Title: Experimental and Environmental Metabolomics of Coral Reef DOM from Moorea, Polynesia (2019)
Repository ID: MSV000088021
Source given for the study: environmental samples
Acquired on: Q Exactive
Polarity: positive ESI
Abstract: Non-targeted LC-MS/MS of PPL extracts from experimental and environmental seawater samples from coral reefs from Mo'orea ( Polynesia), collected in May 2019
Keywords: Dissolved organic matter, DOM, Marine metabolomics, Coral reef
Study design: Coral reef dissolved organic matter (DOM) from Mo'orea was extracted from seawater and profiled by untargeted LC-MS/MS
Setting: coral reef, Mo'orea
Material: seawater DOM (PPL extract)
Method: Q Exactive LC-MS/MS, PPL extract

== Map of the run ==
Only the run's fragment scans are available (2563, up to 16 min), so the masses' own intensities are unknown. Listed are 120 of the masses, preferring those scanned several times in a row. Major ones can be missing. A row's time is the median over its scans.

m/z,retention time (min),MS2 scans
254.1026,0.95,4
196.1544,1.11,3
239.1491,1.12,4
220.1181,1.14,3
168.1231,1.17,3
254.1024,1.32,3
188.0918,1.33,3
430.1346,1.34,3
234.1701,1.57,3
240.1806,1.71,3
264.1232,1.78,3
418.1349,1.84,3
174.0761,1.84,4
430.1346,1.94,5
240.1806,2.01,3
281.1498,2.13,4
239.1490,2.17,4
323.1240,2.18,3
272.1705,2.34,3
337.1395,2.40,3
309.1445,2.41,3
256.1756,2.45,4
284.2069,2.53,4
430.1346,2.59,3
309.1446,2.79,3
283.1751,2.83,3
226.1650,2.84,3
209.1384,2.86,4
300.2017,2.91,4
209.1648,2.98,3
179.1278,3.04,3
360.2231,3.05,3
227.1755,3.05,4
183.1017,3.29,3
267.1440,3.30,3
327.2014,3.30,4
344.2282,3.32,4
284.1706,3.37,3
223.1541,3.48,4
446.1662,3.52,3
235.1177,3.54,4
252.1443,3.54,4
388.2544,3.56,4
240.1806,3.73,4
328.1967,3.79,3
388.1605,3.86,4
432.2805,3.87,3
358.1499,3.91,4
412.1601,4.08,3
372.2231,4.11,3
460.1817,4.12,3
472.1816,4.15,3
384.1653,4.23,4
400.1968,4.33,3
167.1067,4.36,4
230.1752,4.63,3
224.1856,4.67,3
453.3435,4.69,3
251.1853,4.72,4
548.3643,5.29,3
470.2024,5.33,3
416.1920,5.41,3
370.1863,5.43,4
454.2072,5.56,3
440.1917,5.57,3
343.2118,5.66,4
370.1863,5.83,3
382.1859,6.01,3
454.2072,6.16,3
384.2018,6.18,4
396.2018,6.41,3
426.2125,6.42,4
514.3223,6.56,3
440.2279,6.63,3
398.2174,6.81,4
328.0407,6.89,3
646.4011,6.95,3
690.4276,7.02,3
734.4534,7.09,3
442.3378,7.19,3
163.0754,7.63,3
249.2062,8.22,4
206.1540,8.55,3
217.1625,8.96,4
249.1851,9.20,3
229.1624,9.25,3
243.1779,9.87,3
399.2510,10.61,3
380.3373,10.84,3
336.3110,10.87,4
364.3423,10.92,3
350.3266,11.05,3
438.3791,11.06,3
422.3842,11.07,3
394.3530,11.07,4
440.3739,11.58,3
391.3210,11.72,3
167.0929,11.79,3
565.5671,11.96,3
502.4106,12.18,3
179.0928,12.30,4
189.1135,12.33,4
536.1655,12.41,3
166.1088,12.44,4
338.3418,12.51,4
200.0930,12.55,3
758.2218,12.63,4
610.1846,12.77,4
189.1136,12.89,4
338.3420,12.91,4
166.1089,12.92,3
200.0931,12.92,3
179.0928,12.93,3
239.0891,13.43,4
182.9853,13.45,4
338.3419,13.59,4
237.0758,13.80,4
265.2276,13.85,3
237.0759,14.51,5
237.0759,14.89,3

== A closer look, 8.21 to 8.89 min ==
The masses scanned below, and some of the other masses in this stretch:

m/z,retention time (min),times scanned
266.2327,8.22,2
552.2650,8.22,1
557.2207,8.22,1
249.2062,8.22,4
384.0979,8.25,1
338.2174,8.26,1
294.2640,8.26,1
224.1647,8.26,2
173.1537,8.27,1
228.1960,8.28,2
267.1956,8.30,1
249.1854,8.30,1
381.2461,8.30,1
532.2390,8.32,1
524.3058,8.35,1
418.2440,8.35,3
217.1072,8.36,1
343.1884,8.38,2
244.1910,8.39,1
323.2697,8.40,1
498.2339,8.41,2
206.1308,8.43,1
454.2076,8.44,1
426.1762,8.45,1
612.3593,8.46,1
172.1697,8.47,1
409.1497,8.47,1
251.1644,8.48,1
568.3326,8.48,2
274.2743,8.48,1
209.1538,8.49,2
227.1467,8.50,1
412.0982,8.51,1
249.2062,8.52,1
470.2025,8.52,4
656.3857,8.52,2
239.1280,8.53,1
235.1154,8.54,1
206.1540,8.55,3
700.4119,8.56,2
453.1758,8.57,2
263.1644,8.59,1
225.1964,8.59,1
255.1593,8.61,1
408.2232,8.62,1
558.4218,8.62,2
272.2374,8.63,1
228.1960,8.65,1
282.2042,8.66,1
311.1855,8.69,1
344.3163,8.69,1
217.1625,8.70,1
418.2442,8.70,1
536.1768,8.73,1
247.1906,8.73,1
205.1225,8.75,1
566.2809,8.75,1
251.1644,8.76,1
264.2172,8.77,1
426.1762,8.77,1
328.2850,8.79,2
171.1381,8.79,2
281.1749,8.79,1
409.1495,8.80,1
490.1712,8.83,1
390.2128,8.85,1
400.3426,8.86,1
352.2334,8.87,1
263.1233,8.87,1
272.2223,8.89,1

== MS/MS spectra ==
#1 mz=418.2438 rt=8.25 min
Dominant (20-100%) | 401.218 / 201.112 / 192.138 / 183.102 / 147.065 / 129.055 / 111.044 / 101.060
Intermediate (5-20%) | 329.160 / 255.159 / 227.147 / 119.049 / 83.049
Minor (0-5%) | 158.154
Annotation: Ion formula C20H36NO8+; adduct and structure open. Confidence 1.00.
Peaks: m/z 401.218 C20H33O8+ (NH3 lost); m/z 329.160 C16H25O7+ (C4H11NO lost); m/z 255.159 C14H23O4+ (C6H13NO4 lost); m/z 201.112 C10H17O4+; m/z 192.138 C12H18NO+; m/z 183.102 C10H15O3+; m/z 158.154 C9H20NO+; m/z 147.065 C6H11O4+; m/z 129.055 C6H9O3+; m/z 119.049 C8H7O+; m/z 111.044 C6H7O2+; m/z 101.060 C5H9O2+; m/z 83.049 C5H7O+

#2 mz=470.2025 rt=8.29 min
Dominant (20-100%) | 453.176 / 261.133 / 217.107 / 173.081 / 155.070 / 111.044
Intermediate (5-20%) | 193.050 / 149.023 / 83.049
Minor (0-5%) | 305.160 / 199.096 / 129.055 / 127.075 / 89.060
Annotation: C22H32NO10+; most likely C22H28O10 as [M+NH4]+. No structure assigned. Confidence 0.93.
Peaks: m/z 453.176 C22H29O10+ (NH3 lost); m/z 305.160 C14H25O7+ (C8H7NO3 lost); m/z 261.133 C12H21O6+; m/z 217.107 C10H17O5+; m/z 193.050 C10H9O4+; m/z 173.081 C8H13O4+; m/z 155.070 C8H11O3+; m/z 149.023 C8H5O3+; m/z 129.055 C6H9O3+; m/z 111.044 C6H7O2+; m/z 89.060 C4H9O2+; m/z 83.049 C5H7O+
Possible structures for C22H28O10 [M+NH4]+ (probability): 0.43 O=C1CCCCC(=O)OCCOCCOC(=O)c2ccccc2C(=O)OCCOCCO1; 0.05 O=C1CCCCC(=O)OCCOCCOC(=O)c2cccc(c2)C(=O)OCCOCCO1; 0.04 O=C1CCCCC(=O)OCCOC(=O)c2ccccc2C(=O)OCCOCCOCCO1 (in silico); 0.48 other

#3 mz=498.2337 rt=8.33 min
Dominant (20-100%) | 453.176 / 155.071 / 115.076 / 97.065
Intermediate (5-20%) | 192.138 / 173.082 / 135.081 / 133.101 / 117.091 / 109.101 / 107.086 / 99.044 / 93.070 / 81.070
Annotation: Tentative composition C24H36NO10+. Confidence 0.75.
Peaks: m/z 453.176 C22H29O10+ (C2H7N lost); m/z 192.138 C12H18NO+; m/z 173.082 C8H13O4+; m/z 155.071 C8H11O3+; m/z 135.081 C9H11O+; m/z 133.101 C10H13+; m/z 117.091 C6H13O2+; m/z 115.076 C6H11O2+; m/z 109.101 C8H13+; m/z 107.086 C8H11+; m/z 99.044 C5H7O2+; m/z 97.065 C6H9O+; m/z 93.070 C7H9+; m/z 81.070 C6H9+

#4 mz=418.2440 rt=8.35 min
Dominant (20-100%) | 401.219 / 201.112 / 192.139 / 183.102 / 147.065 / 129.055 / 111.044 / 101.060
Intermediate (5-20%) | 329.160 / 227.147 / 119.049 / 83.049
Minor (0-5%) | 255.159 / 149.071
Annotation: Ion formula C20H36NO8+; adduct and structure open. Confidence 1.00.
Peaks: m/z 329.160 C16H25O7+ (C4H11NO lost); m/z 255.159 C14H23O4+ (C6H13NO4 lost); m/z 201.112 C10H17O4+; m/z 192.139 C12H18NO+; m/z 183.102 C10H15O3+; m/z 147.065 C6H11O4+; m/z 129.055 C6H9O3+; m/z 119.049 C8H7O+; m/z 111.044 C6H7O2+; m/z 101.060 C5H9O2+; m/z 83.049 C5H7O+

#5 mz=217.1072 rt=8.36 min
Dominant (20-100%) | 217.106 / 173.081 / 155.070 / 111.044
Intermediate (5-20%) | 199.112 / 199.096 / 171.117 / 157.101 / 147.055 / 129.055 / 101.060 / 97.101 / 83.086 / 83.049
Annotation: Candidate ion formulas, none certain: C10H17O5+ 0.90. The first would be C10H16O5 as [M+H]+. Assuming C10H17O5+: fragment formulas: 199.096 C10H15O4+, 173.081 C8H13O4+, 155.070 C8H11O3+, 129.055 C6H9O3+, 111.044 C6H7O2+, 101.060 C5H9O2+, 97.101 C7H13+, 83.086 C6H11+, 83.049 C5H7O+. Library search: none.

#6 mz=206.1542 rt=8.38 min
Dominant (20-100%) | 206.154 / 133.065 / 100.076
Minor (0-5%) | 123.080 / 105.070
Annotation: C13H20NO+; most likely C13H19NO as [M+H]+. No structure assigned. Confidence 0.99. Likely class: Benzene and substituted derivatives.
Peaks: m/z 206.154 C13H20NO+ (precursor); m/z 133.065 C9H9O+ (C4H11N lost); m/z 105.070 C8H9+ (C5H11NO lost); m/z 100.076 C5H10NO+ (C8H10 lost)

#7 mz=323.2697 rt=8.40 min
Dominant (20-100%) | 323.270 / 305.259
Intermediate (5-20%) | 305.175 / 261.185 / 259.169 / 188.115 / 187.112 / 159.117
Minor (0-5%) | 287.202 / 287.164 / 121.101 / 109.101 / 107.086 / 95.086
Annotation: Tentative composition C19H35N2O2+. Confidence 0.71.
Peaks: m/z 323.270 C19H35N2O2+ (precursor); m/z 305.259 C19H33N2O+ (H2O lost); m/z 159.117 C12H15+; m/z 121.101 C9H13+; m/z 109.101 C8H13+; m/z 107.086 C8H11+; m/z 95.086 C7H11+

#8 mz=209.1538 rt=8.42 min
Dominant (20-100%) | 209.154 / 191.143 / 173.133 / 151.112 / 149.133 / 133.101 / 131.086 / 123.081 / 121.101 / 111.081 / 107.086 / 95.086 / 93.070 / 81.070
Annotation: Ion formula C13H21O2+; adduct and structure open. Confidence 1.00.
Peaks: m/z 209.154 C13H21O2+ (precursor); m/z 191.143 C13H19O+ (H2O lost); m/z 173.133 C13H17+ (2 H2O lost); m/z 151.112 C10H15O+ (C3H6O lost); m/z 149.133 C11H17+ (C2H4O2 lost); m/z 133.101 C10H13+ (C3H8O2 lost); m/z 131.086 C10H11+; m/z 123.081 C8H11O+ (C5H10O lost); m/z 121.101 C9H13+ (C4H8O2 lost); m/z 111.081 C7H11O+ (C6H10O lost); m/z 107.086 C8H11+ (C5H10O2 lost); m/z 95.086 C7H11+ (C6H10O2 lost); m/z 93.070 C7H9+ (C6H12O2 lost); m/z 81.070 C6H9+ (C7H12O2 lost)

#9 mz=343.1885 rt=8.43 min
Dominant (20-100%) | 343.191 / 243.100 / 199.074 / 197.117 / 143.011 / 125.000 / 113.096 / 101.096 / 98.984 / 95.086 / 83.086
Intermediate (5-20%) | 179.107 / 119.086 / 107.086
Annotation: Tentative composition C14H32O7P+. Confidence 0.75.
Peaks: m/z 343.191 C14H32O7P+ (precursor); m/z 243.100 C8H20O6P+ (C6H12O lost); m/z 199.074 C6H16O5P+ (C8H16O2 lost); m/z 197.117 C11H17O3+; m/z 179.107 C11H15O2+; m/z 143.011 C2H8O5P+; m/z 125.000 C2H6O4P+; m/z 119.086 C9H11+; m/z 113.096 C7H13O+; m/z 107.086 C8H11+; m/z 101.096 C6H13O+; m/z 98.984 H4O4P+; m/z 95.086 C7H11+; m/z 83.086 C6H11+

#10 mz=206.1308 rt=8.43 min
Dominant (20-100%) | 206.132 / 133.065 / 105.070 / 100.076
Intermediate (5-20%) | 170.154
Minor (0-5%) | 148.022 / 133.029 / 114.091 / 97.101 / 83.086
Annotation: Neutral losses: HCl to 170.154. By mass alone: 170.154 C10H20NO+, 114.091 C6H12NO+, 105.070 C8H9+, 100.076 C5H10NO+. No formula scored well. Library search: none.

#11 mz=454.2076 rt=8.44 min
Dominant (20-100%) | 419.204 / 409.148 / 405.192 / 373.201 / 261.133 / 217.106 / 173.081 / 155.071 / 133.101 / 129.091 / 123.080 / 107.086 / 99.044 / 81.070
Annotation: C22H32NO9+; most likely C22H28O9 as [M+NH4]+. No structure assigned. A better scan would help confirm this. Confidence 0.84.
Peaks: m/z 261.133 C12H21O6+ (C10H11NO3 lost); m/z 173.081 C8H13O4+; m/z 155.071 C8H11O3+; m/z 133.101 C10H13+; m/z 129.091 C7H13O2+; m/z 123.080 C8H11O+; m/z 107.086 C8H11+; m/z 99.044 C5H7O2+; m/z 81.070 C6H9+

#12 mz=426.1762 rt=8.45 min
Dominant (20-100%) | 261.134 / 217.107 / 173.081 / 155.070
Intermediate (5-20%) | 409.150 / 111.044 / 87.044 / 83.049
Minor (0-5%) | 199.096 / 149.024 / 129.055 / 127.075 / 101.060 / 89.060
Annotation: C20H28NO9+; most likely C20H24O9 as [M+NH4]+. No structure assigned. Confidence 0.99.
Peaks: m/z 409.150 C20H25O9+ (NH3 lost); m/z 261.134 C12H21O6+ (C8H7NO3 lost); m/z 217.107 C10H17O5+; m/z 173.081 C8H13O4+; m/z 155.070 C8H11O3+; m/z 149.024 C8H5O3+; m/z 111.044 C6H7O2+; m/z 89.060 C4H9O2+; m/z 87.044 C4H7O2+; m/z 83.049 C5H7O+
Possible structures for C20H24O9 [M+NH4]+ (probability): 0.42 O=C1CCCCC(=O)OCCOC(=O)c2ccccc2C(=O)OCCOCCO1; 0.12 O=C1CCCCC(=O)OCCOC(=O)c2cccc(c2)C(=O)OCCOCCO1; 0.46 other

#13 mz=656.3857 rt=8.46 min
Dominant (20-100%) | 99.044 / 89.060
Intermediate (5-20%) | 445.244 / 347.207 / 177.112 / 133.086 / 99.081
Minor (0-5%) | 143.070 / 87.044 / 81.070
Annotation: C30H58NO14+; most likely C30H54O14 as [M+NH4]+. No structure assigned. Confidence 0.99. Likely class: Carboxylic acids and derivatives.
Peaks: m/z 347.207 C17H31O7+; m/z 177.112 C8H17O4+; m/z 133.086 C6H13O3+; m/z 99.081 C6H11O+; m/z 99.044 C5H7O2+; m/z 89.060 C4H9O2+; m/z 87.044 C4H7O2+; m/z 81.070 C6H9+

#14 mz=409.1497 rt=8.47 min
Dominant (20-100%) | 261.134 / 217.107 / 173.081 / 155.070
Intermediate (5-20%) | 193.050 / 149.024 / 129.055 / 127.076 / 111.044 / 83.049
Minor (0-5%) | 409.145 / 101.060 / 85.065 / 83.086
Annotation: Comes out with scan 12, and together they fit one molecule, C20H24O9, as [M+NH4]+ there and [M+H]+ here. So this ion is probably C20H25O9+.
Peaks: m/z 409.145 C20H25O9+ (precursor); m/z 261.134 C12H21O6+ (C8H4O3 lost); m/z 217.107 C10H17O5+ (C10H8O4 lost); m/z 193.050 C10H9O4+; m/z 173.081 C8H13O4+; m/z 155.070 C8H11O3+; m/z 149.024 C8H5O3+; m/z 129.055 C6H9O3+; m/z 127.076 C7H11O2+; m/z 111.044 C6H7O2+; m/z 101.060 C5H9O2+; m/z 83.086 C6H11+; m/z 83.049 C5H7O+

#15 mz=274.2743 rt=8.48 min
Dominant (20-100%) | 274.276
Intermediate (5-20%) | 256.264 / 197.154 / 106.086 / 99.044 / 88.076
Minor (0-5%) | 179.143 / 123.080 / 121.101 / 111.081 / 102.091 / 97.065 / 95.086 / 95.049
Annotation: Ion formula C16H36NO2+; adduct and structure open.

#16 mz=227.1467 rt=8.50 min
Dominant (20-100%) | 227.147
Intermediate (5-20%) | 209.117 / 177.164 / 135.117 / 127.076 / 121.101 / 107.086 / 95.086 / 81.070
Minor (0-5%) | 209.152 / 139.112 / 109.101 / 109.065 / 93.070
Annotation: C13H23OS+; most likely C13H22OS as [M+H]+. No structure assigned. Confidence 0.83.
Peaks: m/z 227.147 C13H23OS+ (precursor); m/z 177.164 C13H21+ (H2OS lost); m/z 139.112 C9H15O+ (C4H8S lost); m/z 135.117 C10H15+ (C3H8OS lost); m/z 121.101 C9H13+ (C4H10OS lost); m/z 109.101 C8H13+ (C5H10OS lost); m/z 109.065 C7H9O+ (C6H14S lost); m/z 107.086 C8H11+ (C5H12OS lost); m/z 95.086 C7H11+ (C6H12OS lost); m/z 93.070 C7H9+ (C6H14OS lost); m/z 81.070 C6H9+ (C7H14OS lost)

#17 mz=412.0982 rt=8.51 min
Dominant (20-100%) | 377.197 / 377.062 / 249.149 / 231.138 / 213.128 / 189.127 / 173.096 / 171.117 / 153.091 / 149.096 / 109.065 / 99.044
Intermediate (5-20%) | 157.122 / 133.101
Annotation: Neutral losses: H2O + NH3 to 377.062. By mass alone: 171.117 C13H15+, 157.122 C9H17O2+, 153.091 C9H13O2+, 149.096 C10H13O+, 133.101 C10H13+, 109.065 C7H9O+, 99.044 C5H7O2+. Candidate ion formulas, none certain: C12H24NNaO11P+ 0.11. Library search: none.

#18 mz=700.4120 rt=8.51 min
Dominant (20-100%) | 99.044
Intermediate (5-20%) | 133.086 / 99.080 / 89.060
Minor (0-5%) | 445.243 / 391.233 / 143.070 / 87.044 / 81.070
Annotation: C32H62NO15+; most likely C32H58O15 as [M+NH4]+. No structure assigned. Confidence 0.99.
Peaks: m/z 143.070 C7H11O3+; m/z 133.086 C6H13O3+; m/z 99.080 C6H11O+; m/z 99.044 C5H7O2+; m/z 89.060 C4H9O2+

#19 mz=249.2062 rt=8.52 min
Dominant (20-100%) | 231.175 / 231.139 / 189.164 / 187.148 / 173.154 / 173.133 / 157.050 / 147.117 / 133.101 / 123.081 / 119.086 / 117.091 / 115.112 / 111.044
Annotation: C13H29O4+; most likely C13H28O4 as [M+H]+. No structure assigned.

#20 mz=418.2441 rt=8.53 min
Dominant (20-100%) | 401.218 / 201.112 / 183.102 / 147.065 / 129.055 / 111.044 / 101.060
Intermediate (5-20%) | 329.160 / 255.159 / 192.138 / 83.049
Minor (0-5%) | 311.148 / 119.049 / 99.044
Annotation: Ion formula C20H36NO8+; adduct and structure open. Confidence 1.00.
Peaks: m/z 401.218 C20H33O8+ (NH3 lost); m/z 329.160 C16H25O7+ (C4H11NO lost); m/z 255.159 C14H23O4+ (C6H13NO4 lost); m/z 201.112 C10H17O4+; m/z 192.138 C12H18NO+; m/z 183.102 C10H15O3+; m/z 147.065 C6H11O4+; m/z 129.055 C6H9O3+; m/z 111.044 C6H7O2+; m/z 101.060 C5H9O2+; m/z 83.049 C5H7O+

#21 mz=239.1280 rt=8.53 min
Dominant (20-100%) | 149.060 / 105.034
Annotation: Tentatively 2-(2-ethoxyethoxy)ethyl benzoate, CCOCCOCCOC(=O)c1ccccc1 (C13H18O4, [M+H]+). Confidence 0.55.
Peaks: m/z 149.060 C9H9O2+ (C4H10O2 lost); m/z 105.034 C7H5O+ (C6H14O3 lost)
Possible structures for C13H18O4 [M+H]+ (probability): 0.55 2-(2-ethoxyethoxy)ethyl benzoate, CCOCCOCCOC(=O)c1ccccc1; 0.45 other

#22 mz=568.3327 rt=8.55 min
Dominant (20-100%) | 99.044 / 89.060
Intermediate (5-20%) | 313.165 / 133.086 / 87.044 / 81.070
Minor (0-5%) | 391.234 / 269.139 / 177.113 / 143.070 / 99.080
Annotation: C26H50NO12+; most likely C26H46O12 as [M+NH4]+. No structure assigned. Confidence 0.93.
Peaks: m/z 133.086 C6H13O3+; m/z 99.080 C6H11O+; m/z 99.044 C5H7O2+; m/z 89.060 C4H9O2+; m/z 87.044 C4H7O2+; m/z 81.070 C6H9+

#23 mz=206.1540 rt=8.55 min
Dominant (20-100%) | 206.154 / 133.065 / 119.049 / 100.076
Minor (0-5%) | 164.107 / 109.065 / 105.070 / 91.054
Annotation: C13H20NO+; most likely C13H19NO as [M+H]+. No structure assigned. Confidence 0.99.
Peaks: m/z 206.154 C13H20NO+ (precursor); m/z 164.107 C10H14NO+ (C3H6 lost); m/z 133.065 C9H9O+ (C4H11N lost); m/z 119.049 C8H7O+ (C5H13N lost); m/z 109.065 C7H9O+ (C6H11N lost); m/z 100.076 C5H10NO+ (C8H10 lost); m/z 91.054 C7H7+ (C6H13NO lost)

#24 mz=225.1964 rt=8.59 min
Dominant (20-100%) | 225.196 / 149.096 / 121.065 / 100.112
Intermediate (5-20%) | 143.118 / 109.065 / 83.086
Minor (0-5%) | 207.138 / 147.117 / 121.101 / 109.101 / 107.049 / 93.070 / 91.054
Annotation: Likely Dicyclohexylurea, O=C(NC1CCCCC1)NC1CCCCC1 or a close isomer (C13H24N2O, [M+H]+). Confidence 0.78.
Peaks: m/z 225.196 C13H25N2O+ (precursor); m/z 147.117 C11H15+; m/z 143.118 C7H15N2O+ (C6H10 lost); m/z 121.101 C9H13+ (C4H12N2O lost); m/z 121.065 C8H9O+; m/z 109.101 C8H13+ (C5H12N2O lost); m/z 109.065 C7H9O+ (C6H16N2 lost); m/z 107.049 C7H7O+; m/z 100.112 C6H14N+ (C7H11NO lost); m/z 93.070 C7H9+ (C6H16N2O lost); m/z 91.054 C7H7+; m/z 83.086 C6H11+ (C7H14N2O lost)
Possible structures for C13H24N2O [M+H]+ (probability): 0.50 Dicyclohexylurea, O=C(NC1CCCCC1)NC1CCCCC1; 0.50 other

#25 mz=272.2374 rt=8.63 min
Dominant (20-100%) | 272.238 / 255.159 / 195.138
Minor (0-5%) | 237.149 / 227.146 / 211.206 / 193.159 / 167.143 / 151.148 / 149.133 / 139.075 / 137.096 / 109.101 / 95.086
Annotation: By mass alone: 151.148 C11H19+, 149.133 C11H17+, 109.101 C8H13+. No formula scored well. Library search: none.

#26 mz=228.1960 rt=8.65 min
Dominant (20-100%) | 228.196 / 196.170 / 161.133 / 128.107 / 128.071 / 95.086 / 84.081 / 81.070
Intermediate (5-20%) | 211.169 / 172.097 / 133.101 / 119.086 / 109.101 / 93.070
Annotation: C13H26NO2+; most likely C13H25NO2 as [M+H]+. No structure assigned. Confidence 0.88.
Peaks: m/z 228.196 C13H26NO2+ (precursor); m/z 211.169 C13H23O2+ (NH3 lost); m/z 196.170 C12H22NO+ (CH4O lost); m/z 161.133 C12H17+; m/z 133.101 C10H13+; m/z 128.107 C7H14NO+ (C6H12O lost); m/z 128.071 C6H10NO2+ (C7H16 lost); m/z 119.086 C9H11+; m/z 109.101 C8H13+ (C5H13NO2 lost); m/z 95.086 C7H11+ (C6H15NO2 lost); m/z 93.070 C7H9+; m/z 84.081 C5H10N+ (C8H16O2 lost); m/z 81.070 C6H9+ (C7H17NO2 lost)

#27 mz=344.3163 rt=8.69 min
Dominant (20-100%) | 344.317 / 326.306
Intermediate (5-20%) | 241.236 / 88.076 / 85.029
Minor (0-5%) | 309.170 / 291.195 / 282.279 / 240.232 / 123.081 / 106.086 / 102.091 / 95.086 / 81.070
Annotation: Ion formula C20H42NO3+; adduct and structure open. Confidence 1.00.
Peaks: m/z 344.317 C20H42NO3+ (precursor); m/z 326.306 C20H40NO2+ (H2O lost); m/z 282.279 C18H36NO+ (C2H6O2 lost); m/z 240.232 C15H30NO+ (C5H12O2 lost); m/z 123.081 C8H11O+; m/z 95.086 C7H11+; m/z 85.029 C4H5O2+; m/z 81.070 C6H9+

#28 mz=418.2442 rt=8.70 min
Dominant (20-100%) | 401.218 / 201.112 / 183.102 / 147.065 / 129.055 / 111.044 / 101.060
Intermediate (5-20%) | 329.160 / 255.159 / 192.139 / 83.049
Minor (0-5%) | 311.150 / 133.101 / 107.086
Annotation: Ion formula C20H36NO8+; adduct and structure open. Confidence 1.00.
Peaks: m/z 401.218 C20H33O8+ (NH3 lost); m/z 329.160 C16H25O7+ (C4H11NO lost); m/z 255.159 C14H23O4+ (C6H13NO4 lost); m/z 201.112 C10H17O4+; m/z 192.139 C12H18NO+; m/z 183.102 C10H15O3+; m/z 147.065 C6H11O4+; m/z 129.055 C6H9O3+; m/z 111.044 C6H7O2+; m/z 101.060 C5H9O2+; m/z 83.049 C5H7O+

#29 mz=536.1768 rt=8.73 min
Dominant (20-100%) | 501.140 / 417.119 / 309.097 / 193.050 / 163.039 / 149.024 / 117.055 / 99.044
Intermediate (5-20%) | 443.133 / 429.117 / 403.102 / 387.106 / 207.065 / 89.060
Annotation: C25H30NO12+; most likely C25H26O12 as [M+NH4]+. No structure assigned. Confidence 0.99. Likely class: Carboxylic acids and derivatives.
Peaks: m/z 501.140 C25H25O11+ (H2O + NH3 lost); m/z 443.133 C23H23O9+ (C2H7NO3 lost); m/z 429.117 C22H21O9+ (C3H9NO3 lost); m/z 417.119 C21H21O9+ (C4H9NO3 lost); m/z 403.102 C20H19O9+ (C5H11NO3 lost); m/z 309.097 C15H17O7+; m/z 207.065 C11H11O4+; m/z 193.050 C10H9O4+; m/z 163.039 C9H7O3+; m/z 149.024 C8H5O3+; m/z 117.055 C5H9O3+; m/z 99.044 C5H7O2+; m/z 89.060 C4H9O2+

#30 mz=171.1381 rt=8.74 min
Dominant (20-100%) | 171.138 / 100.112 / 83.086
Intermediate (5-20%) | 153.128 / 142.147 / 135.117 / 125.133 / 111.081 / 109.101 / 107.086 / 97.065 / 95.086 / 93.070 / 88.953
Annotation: C10H19O2+; most likely C10H18O2 as [M+H]+. No structure assigned. Confidence 0.95.
Peaks: m/z 171.138 C10H19O2+ (precursor); m/z 153.128 C10H17O+ (H2O lost); m/z 135.117 C10H15+ (2 H2O lost); m/z 125.133 C9H17+ (CH2O2 lost); m/z 111.081 C7H11O+ (C3H8O lost); m/z 109.101 C8H13+ (C2H6O2 lost); m/z 107.086 C8H11+; m/z 97.065 C6H9O+ (C4H10O lost); m/z 95.086 C7H11+ (C3H8O2 lost); m/z 93.070 C7H9+; m/z 83.086 C6H11+ (C4H8O2 lost)

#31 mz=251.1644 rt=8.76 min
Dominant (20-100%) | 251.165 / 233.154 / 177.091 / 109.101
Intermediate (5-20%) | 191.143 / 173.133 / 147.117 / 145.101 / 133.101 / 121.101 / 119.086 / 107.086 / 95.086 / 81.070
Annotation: C15H23O3+; most likely C15H22O3 as [M+H]+. No structure assigned. Confidence 0.84.
Peaks: m/z 251.165 C15H23O3+ (precursor); m/z 233.154 C15H21O2+ (H2O lost); m/z 191.143 C13H19O+ (C2H4O2 lost); m/z 177.091 C11H13O2+ (C4H10O lost); m/z 173.133 C13H17+ (C2H6O3 lost); m/z 147.117 C11H15+ (C4H8O3 lost); m/z 145.101 C11H13+ (C4H10O3 lost); m/z 133.101 C10H13+ (C5H10O3 lost); m/z 121.101 C9H13+ (C6H10O3 lost); m/z 119.086 C9H11+ (C6H12O3 lost); m/z 109.101 C8H13+ (C7H10O3 lost); m/z 107.086 C8H11+ (C7H12O3 lost); m/z 95.086 C7H11+ (C8H12O3 lost); m/z 81.070 C6H9+ (C9H14O3 lost)

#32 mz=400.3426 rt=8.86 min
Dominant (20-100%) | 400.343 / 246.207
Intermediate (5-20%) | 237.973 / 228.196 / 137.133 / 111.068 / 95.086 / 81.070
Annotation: Tentative composition C23H46NO4+. Confidence 0.81.
Peaks: m/z 400.343 C23H46NO4+ (precursor); m/z 246.207 C13H28NO3+ (C10H18O lost); m/z 228.196 C13H26NO2+ (C10H20O2 lost); m/z 137.133 C10H17+; m/z 95.086 C7H11+; m/z 81.070 C6H9+

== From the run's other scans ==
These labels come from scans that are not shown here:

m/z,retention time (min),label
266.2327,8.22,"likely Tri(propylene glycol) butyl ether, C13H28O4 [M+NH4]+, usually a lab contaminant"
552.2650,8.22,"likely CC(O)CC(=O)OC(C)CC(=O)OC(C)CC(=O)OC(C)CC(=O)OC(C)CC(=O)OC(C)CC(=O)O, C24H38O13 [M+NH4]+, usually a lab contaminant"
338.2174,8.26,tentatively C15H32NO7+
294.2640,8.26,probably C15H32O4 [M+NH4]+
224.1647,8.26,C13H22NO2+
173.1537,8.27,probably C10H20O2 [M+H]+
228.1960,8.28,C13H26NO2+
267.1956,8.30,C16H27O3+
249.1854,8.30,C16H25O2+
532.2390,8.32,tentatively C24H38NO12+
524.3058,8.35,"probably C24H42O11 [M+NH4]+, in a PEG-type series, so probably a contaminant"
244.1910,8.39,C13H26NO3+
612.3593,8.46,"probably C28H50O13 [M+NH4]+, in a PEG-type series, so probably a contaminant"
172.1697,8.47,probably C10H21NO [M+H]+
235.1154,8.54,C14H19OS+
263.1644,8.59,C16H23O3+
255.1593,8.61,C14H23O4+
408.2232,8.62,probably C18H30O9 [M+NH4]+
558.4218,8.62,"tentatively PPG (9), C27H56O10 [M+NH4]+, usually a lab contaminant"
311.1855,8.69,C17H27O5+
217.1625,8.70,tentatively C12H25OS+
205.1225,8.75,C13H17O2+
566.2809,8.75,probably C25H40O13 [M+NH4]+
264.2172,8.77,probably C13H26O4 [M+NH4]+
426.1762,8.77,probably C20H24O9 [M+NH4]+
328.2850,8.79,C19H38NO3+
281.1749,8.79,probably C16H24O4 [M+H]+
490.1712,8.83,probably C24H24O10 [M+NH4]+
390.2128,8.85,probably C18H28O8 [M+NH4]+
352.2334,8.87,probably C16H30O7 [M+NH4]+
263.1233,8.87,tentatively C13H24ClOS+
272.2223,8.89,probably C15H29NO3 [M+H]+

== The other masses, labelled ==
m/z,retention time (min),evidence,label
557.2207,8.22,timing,"probably [M+Na]+ of the molecule that gives 552.2650 (C24H38O13), usually a lab contaminant"
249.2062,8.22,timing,"probably [M+H]+ of the molecule that gives 266.2327 (likely Tri(propylene glycol) butyl ether), usually a lab contaminant"
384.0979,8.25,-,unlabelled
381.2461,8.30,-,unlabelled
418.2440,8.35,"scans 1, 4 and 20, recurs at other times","C20H36NO8+ (perhaps background, or a peak's tail)"
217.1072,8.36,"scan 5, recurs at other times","unlabelled (perhaps background, or a peak's tail)"
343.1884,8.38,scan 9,tentatively C14H32O7P+
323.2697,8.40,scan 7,tentatively C19H35N2O2+
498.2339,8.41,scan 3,tentatively C24H36NO10+
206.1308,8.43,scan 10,unlabelled
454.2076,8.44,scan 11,probably C22H28O9 [M+NH4]+
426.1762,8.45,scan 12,probably C20H24O9 [M+NH4]+
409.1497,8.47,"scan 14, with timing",probably [M+H]+ of the molecule that gives 426.1762 (C20H24O9)
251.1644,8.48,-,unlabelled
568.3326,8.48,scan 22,"probably C26H46O12 [M+NH4]+, in a PEG-type series, so probably a contaminant"
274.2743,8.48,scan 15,probably C16H36NO2+
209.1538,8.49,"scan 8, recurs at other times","C13H21O2+ (perhaps background, or a peak's tail)"
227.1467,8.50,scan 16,probably C13H22OS [M+H]+
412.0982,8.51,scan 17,unlabelled
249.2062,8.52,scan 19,probably C13H28O4 [M+H]+
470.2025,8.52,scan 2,probably C22H28O10 [M+NH4]+
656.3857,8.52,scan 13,"probably C30H54O14 [M+NH4]+, in a PEG-type series, so probably a contaminant"
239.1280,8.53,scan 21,"tentatively 2-(2-ethoxyethoxy)ethyl benzoate, C13H18O4 [M+H]+, usually a lab contaminant"
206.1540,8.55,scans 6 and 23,probably C13H19NO [M+H]+
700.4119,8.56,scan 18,"probably C32H58O15 [M+NH4]+, in a PEG-type series, so probably a contaminant"
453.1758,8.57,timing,probably [M+H]+ of the molecule that gives 470.2025 (C22H28O10)
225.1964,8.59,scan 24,"likely Dicyclohexylurea or an isomer, C13H24N2O [M+H]+, usually a lab contaminant"
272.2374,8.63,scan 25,unlabelled
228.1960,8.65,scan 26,probably C13H25NO2 [M+H]+
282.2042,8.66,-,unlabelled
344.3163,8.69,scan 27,C20H42NO3+
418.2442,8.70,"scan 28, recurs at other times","C20H36NO8+ (perhaps background, or a peak's tail)"
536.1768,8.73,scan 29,probably C25H26O12 [M+NH4]+
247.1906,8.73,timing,probably [M+H]+ of the molecule that gives 264.2172 (C13H26O4)
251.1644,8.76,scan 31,probably C15H22O3 [M+H]+
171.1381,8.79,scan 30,probably C10H18O2 [M+H]+
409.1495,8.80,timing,probably [M+H]+ of the molecule that gives 426.1762 (C20H24O9)
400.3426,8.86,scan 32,tentatively C23H46NO4+

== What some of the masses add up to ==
- At 8.22 min, 2 masses probably come from one molecule, likely Tri(propylene glycol) butyl ether (C13H28O4), usually a lab contaminant: 266.2327 [M+NH4]+ and 249.2062 [M+H]+.
- At 8.22 min, 2 masses probably come from one molecule, likely CC(O)CC(=O)OC(C)CC(=O)OC(C)CC(=O)OC(C)CC(=O)OC(C)CC(=O)OC(C)CC(=O)O (C24H38O13), usually a lab contaminant: 552.2650 [M+NH4]+ and 557.2207 [M+Na]+.
- At 8.45 min, 2 masses probably come from one molecule, C20H24O9: 426.1762 [M+NH4]+ and 409.1497 [M+H]+.
- At 8.52 min, 2 masses probably come from one molecule, C22H28O10: 470.2025 [M+NH4]+ and 453.1758 [M+H]+.
- At 8.77 min, 2 masses probably come from one molecule, C13H26O4: 264.2172 [M+NH4]+ and 247.1906 [M+H]+.
- At 8.77 min, 2 masses probably come from one molecule, C20H24O9: 426.1762 [M+NH4]+ and 409.1495 [M+H]+.